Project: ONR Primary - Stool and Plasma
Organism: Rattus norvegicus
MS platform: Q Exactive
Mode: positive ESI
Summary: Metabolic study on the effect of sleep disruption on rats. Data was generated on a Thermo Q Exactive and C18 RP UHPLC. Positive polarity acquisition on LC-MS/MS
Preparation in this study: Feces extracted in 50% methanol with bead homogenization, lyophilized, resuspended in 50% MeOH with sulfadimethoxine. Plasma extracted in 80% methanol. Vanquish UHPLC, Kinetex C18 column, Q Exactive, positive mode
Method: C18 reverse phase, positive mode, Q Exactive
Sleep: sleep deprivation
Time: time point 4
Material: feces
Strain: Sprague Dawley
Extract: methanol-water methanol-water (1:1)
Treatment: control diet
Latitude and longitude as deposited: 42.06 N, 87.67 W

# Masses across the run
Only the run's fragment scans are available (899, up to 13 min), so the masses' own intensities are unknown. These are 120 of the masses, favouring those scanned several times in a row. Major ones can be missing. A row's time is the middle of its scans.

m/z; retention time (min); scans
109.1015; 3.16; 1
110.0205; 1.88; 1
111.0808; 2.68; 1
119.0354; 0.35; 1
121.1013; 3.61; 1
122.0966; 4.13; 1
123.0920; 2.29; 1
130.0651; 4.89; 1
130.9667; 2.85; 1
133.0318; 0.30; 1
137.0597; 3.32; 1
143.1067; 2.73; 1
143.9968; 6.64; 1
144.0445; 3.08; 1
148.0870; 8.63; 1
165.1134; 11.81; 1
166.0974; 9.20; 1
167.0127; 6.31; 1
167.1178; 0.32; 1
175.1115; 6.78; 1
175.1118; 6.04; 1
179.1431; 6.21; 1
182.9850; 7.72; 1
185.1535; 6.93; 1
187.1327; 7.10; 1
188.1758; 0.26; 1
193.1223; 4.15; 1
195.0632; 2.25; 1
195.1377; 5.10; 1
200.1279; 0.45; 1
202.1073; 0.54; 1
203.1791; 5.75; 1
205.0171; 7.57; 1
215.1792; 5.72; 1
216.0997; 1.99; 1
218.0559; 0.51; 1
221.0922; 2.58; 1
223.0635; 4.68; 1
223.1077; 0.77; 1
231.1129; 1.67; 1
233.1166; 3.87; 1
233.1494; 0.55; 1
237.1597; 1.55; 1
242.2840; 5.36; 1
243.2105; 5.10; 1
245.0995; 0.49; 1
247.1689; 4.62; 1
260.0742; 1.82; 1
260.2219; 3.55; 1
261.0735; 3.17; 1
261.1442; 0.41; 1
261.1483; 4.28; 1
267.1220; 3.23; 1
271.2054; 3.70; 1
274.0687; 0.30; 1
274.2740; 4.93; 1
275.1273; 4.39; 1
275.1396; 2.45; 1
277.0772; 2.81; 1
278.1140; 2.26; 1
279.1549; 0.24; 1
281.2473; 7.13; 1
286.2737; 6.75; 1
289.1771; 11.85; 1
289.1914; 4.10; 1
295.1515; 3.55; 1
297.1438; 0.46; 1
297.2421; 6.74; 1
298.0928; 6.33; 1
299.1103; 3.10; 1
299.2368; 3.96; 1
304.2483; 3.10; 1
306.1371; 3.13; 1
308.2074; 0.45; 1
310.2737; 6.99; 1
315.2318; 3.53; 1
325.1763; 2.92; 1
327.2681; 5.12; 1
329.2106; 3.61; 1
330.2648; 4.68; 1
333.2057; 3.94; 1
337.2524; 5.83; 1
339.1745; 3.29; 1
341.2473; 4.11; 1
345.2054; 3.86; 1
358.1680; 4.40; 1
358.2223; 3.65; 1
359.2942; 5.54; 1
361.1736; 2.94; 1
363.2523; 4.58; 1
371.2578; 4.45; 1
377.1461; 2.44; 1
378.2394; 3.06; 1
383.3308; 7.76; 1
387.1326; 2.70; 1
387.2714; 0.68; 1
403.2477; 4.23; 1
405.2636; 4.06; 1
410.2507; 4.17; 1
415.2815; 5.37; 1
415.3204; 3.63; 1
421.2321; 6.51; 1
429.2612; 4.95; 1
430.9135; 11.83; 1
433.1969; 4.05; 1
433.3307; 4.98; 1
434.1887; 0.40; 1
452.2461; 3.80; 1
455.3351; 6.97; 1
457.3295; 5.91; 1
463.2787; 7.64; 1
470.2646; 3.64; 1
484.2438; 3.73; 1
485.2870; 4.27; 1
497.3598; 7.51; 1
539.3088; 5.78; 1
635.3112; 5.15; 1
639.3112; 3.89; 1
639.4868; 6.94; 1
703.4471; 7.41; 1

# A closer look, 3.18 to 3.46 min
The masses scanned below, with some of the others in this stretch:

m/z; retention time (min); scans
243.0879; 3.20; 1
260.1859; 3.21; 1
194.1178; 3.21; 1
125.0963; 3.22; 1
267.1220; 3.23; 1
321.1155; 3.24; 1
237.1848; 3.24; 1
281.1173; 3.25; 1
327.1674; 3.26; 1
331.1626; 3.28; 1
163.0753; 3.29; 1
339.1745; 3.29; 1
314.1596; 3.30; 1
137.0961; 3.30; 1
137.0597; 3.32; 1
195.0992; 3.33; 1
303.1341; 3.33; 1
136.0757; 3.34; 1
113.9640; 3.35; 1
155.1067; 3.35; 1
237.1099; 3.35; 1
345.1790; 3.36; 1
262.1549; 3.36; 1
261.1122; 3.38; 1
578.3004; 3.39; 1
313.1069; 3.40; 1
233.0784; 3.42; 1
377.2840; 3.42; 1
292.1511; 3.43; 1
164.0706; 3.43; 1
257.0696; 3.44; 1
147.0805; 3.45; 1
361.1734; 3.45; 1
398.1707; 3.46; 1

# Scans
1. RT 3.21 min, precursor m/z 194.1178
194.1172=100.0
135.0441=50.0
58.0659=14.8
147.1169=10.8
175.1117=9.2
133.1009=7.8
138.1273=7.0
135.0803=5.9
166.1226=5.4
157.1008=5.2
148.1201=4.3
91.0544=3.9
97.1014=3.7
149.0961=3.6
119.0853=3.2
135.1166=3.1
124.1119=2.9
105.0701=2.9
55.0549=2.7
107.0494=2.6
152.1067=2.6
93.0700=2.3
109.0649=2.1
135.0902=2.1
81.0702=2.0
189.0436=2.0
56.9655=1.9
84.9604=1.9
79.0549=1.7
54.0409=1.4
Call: Tentative composition C11H16NO2+. A better scan would help confirm this. Estimated probability 0.83.
Ranked candidates for C11H16NO2 [M]+:
  (4-carboxyphenyl)methyl-trimethylazanium, C[N+](C)(C)Cc1ccc(C(=O)O)cc1, p=15%
  not listed, p=85%
Fragment ions:
  55.0549 C4H7+
  58.0659 C3H8N+
  81.0702 C6H9+
  91.0544 C7H7+
  93.0700 C7H9+
  97.1014 C7H13+ (C4H3NO2 lost)
  105.0701 C8H9+ (C3H7NO2 lost)
  107.0494 C7H7O+ (C4H9NO lost)
  109.0649 C7H9O+ (C4H7NO lost)
  119.0853 C9H11+ (C2H5NO2 lost)
  124.1119 C8H14N+ (C3H2O2 lost)
  133.1009 C10H13+ (CH3NO2 lost)
  135.0441 C8H7O2+ (C3H9N lost)
  135.0803 C9H11O+ (C2H5NO lost)
  135.1166 C10H15+ (CHNO2 lost)
  138.1273 C9H16N+ (C2O2 lost)
  149.0961 C10H13O+ (CH3NO lost)
  152.1067 C9H14NO+ (C2H2O lost)
  166.1226 C10H16NO+ (CO lost)
  194.1172 precursor

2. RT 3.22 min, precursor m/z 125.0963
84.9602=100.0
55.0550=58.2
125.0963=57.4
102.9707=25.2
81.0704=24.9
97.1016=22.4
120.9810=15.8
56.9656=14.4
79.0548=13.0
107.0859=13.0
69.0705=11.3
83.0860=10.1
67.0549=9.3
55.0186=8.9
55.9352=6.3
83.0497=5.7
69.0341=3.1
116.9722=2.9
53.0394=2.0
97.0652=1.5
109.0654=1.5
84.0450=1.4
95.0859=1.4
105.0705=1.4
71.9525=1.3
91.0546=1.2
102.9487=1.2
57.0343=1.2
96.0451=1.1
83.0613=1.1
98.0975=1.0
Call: Likely formula C8H12O ([M+H]+, ion C8H13O+).

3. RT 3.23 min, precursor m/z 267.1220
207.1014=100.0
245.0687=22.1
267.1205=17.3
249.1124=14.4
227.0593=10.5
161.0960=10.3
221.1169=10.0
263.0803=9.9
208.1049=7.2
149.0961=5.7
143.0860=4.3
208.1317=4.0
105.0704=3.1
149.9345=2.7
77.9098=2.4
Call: Tentative composition C14H19O5+. This ion alone may not settle the call. Estimated probability 0.74.
Fragment ions:
  143.0860 C11H11+
  149.0961 C10H13O+
  161.0960 C11H13O+
  207.1014 C12H15O3+ (C2H4O2 lost)
  221.1169 C13H17O3+ (CH2O2 lost)
  249.1124 C14H17O4+ (H2O lost)
  267.1205 precursor

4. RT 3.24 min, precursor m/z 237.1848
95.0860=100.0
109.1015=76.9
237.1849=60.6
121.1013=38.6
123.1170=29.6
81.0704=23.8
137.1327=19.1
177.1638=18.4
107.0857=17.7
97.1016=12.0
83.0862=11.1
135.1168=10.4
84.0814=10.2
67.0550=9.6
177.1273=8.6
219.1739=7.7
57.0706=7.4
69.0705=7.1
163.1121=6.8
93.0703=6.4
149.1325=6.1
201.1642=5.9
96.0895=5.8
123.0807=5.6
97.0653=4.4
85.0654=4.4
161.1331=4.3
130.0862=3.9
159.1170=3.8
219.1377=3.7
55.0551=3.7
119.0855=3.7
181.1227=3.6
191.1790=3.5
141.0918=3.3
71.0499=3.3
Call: Losses from the precursor: C2H4O2 to 177.1638. Low-mass fragments fit 163.1121 C11H15O+, 149.1325 C11H17+, 137.1327 C10H17+, 135.1168 C10H15+, 123.1170 C9H15+, 123.0807 C8H11O+, 121.1013 C9H13+, 109.1015 C8H13+, 107.0857 C8H11+, 97.1016 C7H13+, 95.0860 C7H11+, 93.0703 C7H9+, 83.0862 C6H11+, 81.0704 C6H9+, 69.0705 C5H9+. No formula scored well. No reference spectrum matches.

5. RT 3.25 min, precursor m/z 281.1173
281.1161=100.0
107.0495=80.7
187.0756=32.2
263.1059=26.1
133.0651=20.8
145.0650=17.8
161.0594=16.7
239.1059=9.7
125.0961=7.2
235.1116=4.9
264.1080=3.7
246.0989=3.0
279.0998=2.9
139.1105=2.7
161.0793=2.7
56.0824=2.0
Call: The ion is C18H17O3+. Estimated probability 1.00.
Ranked candidates:
  Enterolactone, O=C1OCC(Cc2cccc(O)c2)C1Cc1cccc(O)c1 as [M+H-H2O]+, p=24%
  O=CC(=Cc1ccc(O)cc1)CC=Cc1ccc(O)cc1 as [M+H]+, p=9%
  not listed, p=67%
Fragment ions:
  107.0495 C7H7O+
  133.0651 C9H9O+
  145.0650 C10H9O+
  161.0594 C10H9O2+
  187.0756 C12H11O2+ (C6H6O lost)
  235.1116 C17H15O+ (CH2O2 lost)
  281.1161 precursor

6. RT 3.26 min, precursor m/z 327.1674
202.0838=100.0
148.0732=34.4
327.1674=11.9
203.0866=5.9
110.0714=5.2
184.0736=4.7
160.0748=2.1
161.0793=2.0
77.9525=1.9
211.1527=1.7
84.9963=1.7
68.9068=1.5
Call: Tentative composition C17H24N2NaO3+. Estimated probability 0.69.
Fragment ions:
  148.0732 C7H11NNaO+
  202.0838 C10H13NNaO2+
  327.1674 precursor

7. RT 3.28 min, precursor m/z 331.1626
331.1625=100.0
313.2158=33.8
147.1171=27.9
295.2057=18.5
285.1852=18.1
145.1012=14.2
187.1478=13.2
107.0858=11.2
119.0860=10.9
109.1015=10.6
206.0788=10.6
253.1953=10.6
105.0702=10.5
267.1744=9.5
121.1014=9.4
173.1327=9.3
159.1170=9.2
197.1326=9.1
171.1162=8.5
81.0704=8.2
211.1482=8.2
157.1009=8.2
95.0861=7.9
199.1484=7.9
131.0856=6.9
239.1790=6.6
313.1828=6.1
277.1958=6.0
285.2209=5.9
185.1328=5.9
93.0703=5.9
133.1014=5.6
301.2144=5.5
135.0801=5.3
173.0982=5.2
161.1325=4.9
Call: Low-mass fragments fit 173.1327 C13H17+, 161.1325 C12H17+, 159.1170 C12H15+, 157.1009 C12H13+, 147.1171 C11H15+, 145.1012 C11H13+, 133.1014 C10H13+, 131.0856 C10H11+, 121.1014 C9H13+, 119.0860 C9H11+, 109.1015 C8H13+, 107.0858 C8H11+, 105.0702 C8H9+, 95.0861 C7H11+, 93.0703 C7H9+, 81.0704 C6H9+. No formula scored well. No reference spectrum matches.

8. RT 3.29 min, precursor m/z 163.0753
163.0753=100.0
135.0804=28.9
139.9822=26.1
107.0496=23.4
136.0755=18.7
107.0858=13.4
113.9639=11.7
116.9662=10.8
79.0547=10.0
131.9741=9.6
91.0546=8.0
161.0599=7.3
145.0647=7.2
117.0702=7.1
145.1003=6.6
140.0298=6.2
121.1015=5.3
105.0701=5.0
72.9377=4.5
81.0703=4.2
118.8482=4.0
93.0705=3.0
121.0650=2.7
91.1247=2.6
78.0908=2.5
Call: The ion is C10H11O2+.

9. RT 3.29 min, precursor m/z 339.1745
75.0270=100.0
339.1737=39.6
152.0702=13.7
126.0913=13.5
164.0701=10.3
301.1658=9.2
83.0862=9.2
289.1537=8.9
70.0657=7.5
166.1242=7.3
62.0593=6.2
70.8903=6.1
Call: Low-mass fragments fit 126.0913 C7H12NO+, 70.0657 C4H8N+. No formula scored well. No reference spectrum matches.

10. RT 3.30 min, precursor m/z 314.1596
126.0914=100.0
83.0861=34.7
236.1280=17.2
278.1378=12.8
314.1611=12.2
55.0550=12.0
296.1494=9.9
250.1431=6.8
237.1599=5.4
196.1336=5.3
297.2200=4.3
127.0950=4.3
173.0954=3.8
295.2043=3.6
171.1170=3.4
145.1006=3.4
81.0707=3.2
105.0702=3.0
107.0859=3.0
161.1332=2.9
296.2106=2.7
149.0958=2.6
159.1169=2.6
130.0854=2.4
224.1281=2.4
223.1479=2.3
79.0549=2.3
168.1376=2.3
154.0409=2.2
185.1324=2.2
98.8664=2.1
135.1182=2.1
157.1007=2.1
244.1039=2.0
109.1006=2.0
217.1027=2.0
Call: The ion is C15H24NO6+. A better scan would help confirm this. Estimated probability 0.95.
Fragment ions:
  55.0550 C4H7+
  83.0861 C6H11+
  126.0914 C7H12NO+
  196.1336 C11H18NO2+
  236.1280 C13H18NO3+ (C2H6O3 lost)
  296.1494 C15H22NO5+ (H2O lost)
  314.1611 precursor

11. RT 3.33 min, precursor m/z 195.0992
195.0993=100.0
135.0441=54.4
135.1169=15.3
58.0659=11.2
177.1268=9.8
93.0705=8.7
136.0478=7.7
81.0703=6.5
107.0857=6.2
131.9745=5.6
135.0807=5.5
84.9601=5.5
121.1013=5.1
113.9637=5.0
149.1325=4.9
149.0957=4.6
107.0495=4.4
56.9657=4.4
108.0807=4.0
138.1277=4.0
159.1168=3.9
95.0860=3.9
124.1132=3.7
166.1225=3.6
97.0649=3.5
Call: Tentative composition C7H11N6O+. May be an in-source fragment.

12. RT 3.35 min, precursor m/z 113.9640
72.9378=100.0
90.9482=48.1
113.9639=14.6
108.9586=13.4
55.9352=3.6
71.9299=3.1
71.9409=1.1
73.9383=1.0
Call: Likely iron adduct ion: FeC2H4NO+. Estimated probability 0.97.

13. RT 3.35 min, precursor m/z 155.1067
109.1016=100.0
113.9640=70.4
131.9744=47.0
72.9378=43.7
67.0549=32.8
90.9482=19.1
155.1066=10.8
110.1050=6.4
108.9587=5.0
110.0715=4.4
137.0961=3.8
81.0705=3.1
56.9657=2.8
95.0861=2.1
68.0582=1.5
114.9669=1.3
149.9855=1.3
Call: Likely formula C9H14O2 ([M+H]+, ion C9H15O2+). Some main peaks are unassigned, so the spectrum may be mixed.

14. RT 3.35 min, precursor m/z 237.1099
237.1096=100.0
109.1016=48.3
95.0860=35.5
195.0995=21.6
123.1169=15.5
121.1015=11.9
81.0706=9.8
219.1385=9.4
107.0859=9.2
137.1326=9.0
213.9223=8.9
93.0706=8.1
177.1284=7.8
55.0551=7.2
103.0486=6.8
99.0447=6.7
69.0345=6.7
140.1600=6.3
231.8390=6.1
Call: Losses from the precursor: C2H2O to 195.0995. Low-mass fragments fit 137.1326 C10H17+, 123.1169 C9H15+, 121.1015 C9H13+, 109.1016 C8H13+, 107.0859 C8H11+, 99.0447 C5H7O2+, 95.0860 C7H11+. No formula scored well. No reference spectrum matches.

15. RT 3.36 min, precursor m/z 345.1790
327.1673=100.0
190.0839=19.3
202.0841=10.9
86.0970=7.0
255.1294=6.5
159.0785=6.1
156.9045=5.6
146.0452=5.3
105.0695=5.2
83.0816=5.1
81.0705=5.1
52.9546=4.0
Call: Low-mass fragments fit 146.0452 C5H8NO4+, 86.0970 C5H12N+, 81.0705 C6H9+. No formula scored well. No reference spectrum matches.

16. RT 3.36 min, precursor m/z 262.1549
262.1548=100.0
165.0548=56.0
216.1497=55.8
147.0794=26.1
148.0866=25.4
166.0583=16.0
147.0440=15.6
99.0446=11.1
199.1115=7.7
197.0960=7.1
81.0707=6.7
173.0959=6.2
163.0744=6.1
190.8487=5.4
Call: Likely formula C14H19N3O2 ([M+H]+, ion C14H20N3O2+). Estimated probability 0.96. Class: Carboxylic acids and derivatives.
Fragment ions:
  81.0707 C6H9+
  99.0446 C5H7O2+
  147.0440 C9H7O2+
  147.0794 C8H9N3+•
  148.0866 C8H10N3+
  163.0744 C8H9N3O+•
  173.0959 C12H13O+ (C2H7N3O lost)
  216.1497 C13H18N3+ (CH2O2 lost)
  262.1548 precursor

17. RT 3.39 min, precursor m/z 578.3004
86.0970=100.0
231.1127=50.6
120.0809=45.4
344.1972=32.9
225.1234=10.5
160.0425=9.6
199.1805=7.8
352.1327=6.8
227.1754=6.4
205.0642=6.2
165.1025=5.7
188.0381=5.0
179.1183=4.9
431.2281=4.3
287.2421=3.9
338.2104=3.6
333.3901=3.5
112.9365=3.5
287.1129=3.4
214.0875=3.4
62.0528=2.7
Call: Tentative composition C28H44N5O6S+. Estimated probability 0.65.
Fragment ions:
  86.0970 C5H12N+
  120.0809 C8H10N+
  160.0425 C6H10NO2S+
  165.1025 C9H13N2O+
  179.1183 C10H15N2O+
  188.0381 C7H10NO3S+
  199.1805 C11H23N2O+
  225.1234 C11H17N2O3+
  227.1754 C12H23N2O2+
  231.1127 C13H15N2O2+
  352.1327 C16H22N3O4S+
  431.2281 C26H31N4S+

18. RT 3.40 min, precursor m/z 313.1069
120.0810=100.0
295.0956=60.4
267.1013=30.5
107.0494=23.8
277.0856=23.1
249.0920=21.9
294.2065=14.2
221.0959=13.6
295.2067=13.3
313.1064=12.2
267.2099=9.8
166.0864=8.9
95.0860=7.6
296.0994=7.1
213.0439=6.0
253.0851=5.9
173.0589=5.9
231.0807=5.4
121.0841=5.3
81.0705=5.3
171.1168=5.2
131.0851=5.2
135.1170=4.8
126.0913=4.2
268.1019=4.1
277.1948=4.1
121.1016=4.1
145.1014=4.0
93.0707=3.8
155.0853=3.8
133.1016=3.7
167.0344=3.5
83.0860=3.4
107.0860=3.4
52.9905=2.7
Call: Losses from the precursor: 2 H2O to 277.0856, CH2O2 to 267.1013, CH2O2 + H2O to 249.0920. Low-mass fragments fit 171.1168 C13H15+, 120.0810 C8H10N+, 107.0494 C7H7O+, 95.0860 C7H11+, 81.0705 C6H9+. Often a marker: 120.0810 (phenylalanine immonium); isomers are possible. No formula scored well. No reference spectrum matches.

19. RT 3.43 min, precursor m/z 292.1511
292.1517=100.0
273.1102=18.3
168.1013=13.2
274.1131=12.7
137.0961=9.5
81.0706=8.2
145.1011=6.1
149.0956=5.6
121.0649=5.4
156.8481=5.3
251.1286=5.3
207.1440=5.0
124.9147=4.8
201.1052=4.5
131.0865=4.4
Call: Low-mass fragments fit 137.0961 C9H13O+, 121.0649 C8H9O+. No formula scored well. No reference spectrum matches.

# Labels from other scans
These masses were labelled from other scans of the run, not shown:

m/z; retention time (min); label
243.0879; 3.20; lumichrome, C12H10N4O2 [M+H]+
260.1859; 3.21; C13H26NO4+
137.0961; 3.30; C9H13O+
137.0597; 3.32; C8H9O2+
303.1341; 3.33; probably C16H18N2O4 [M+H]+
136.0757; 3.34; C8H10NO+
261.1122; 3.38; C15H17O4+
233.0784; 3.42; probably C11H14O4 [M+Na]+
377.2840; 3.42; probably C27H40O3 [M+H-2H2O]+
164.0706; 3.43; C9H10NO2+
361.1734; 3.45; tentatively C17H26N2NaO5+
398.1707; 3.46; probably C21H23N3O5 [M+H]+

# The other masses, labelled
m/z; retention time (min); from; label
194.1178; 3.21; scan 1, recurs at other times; tentatively C11H16NO2+ (perhaps background, or a peak's tail)
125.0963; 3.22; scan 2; probably C8H12O [M+H]+
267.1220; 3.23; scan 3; tentatively C14H19O5+
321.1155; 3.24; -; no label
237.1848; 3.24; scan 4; no label
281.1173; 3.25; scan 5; C18H17O3+
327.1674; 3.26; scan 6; tentatively C17H24N2NaO3+
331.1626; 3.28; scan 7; no label
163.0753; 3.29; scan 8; probably C10H11O2+
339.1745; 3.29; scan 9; no label
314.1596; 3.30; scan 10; probably C15H24NO6+
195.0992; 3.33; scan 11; tentatively C7H11N6O+
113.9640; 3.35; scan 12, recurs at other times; probably an iron adduct ion (perhaps background, or a peak's tail)
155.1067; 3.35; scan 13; probably C9H14O2 [M+H]+ (the spectrum may be mixed)
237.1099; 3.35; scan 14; no label
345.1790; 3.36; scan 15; no label
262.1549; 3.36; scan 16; probably C14H19N3O2 [M+H]+
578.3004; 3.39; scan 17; tentatively C28H44N5O6S+
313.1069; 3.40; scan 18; no label
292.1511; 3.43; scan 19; no label
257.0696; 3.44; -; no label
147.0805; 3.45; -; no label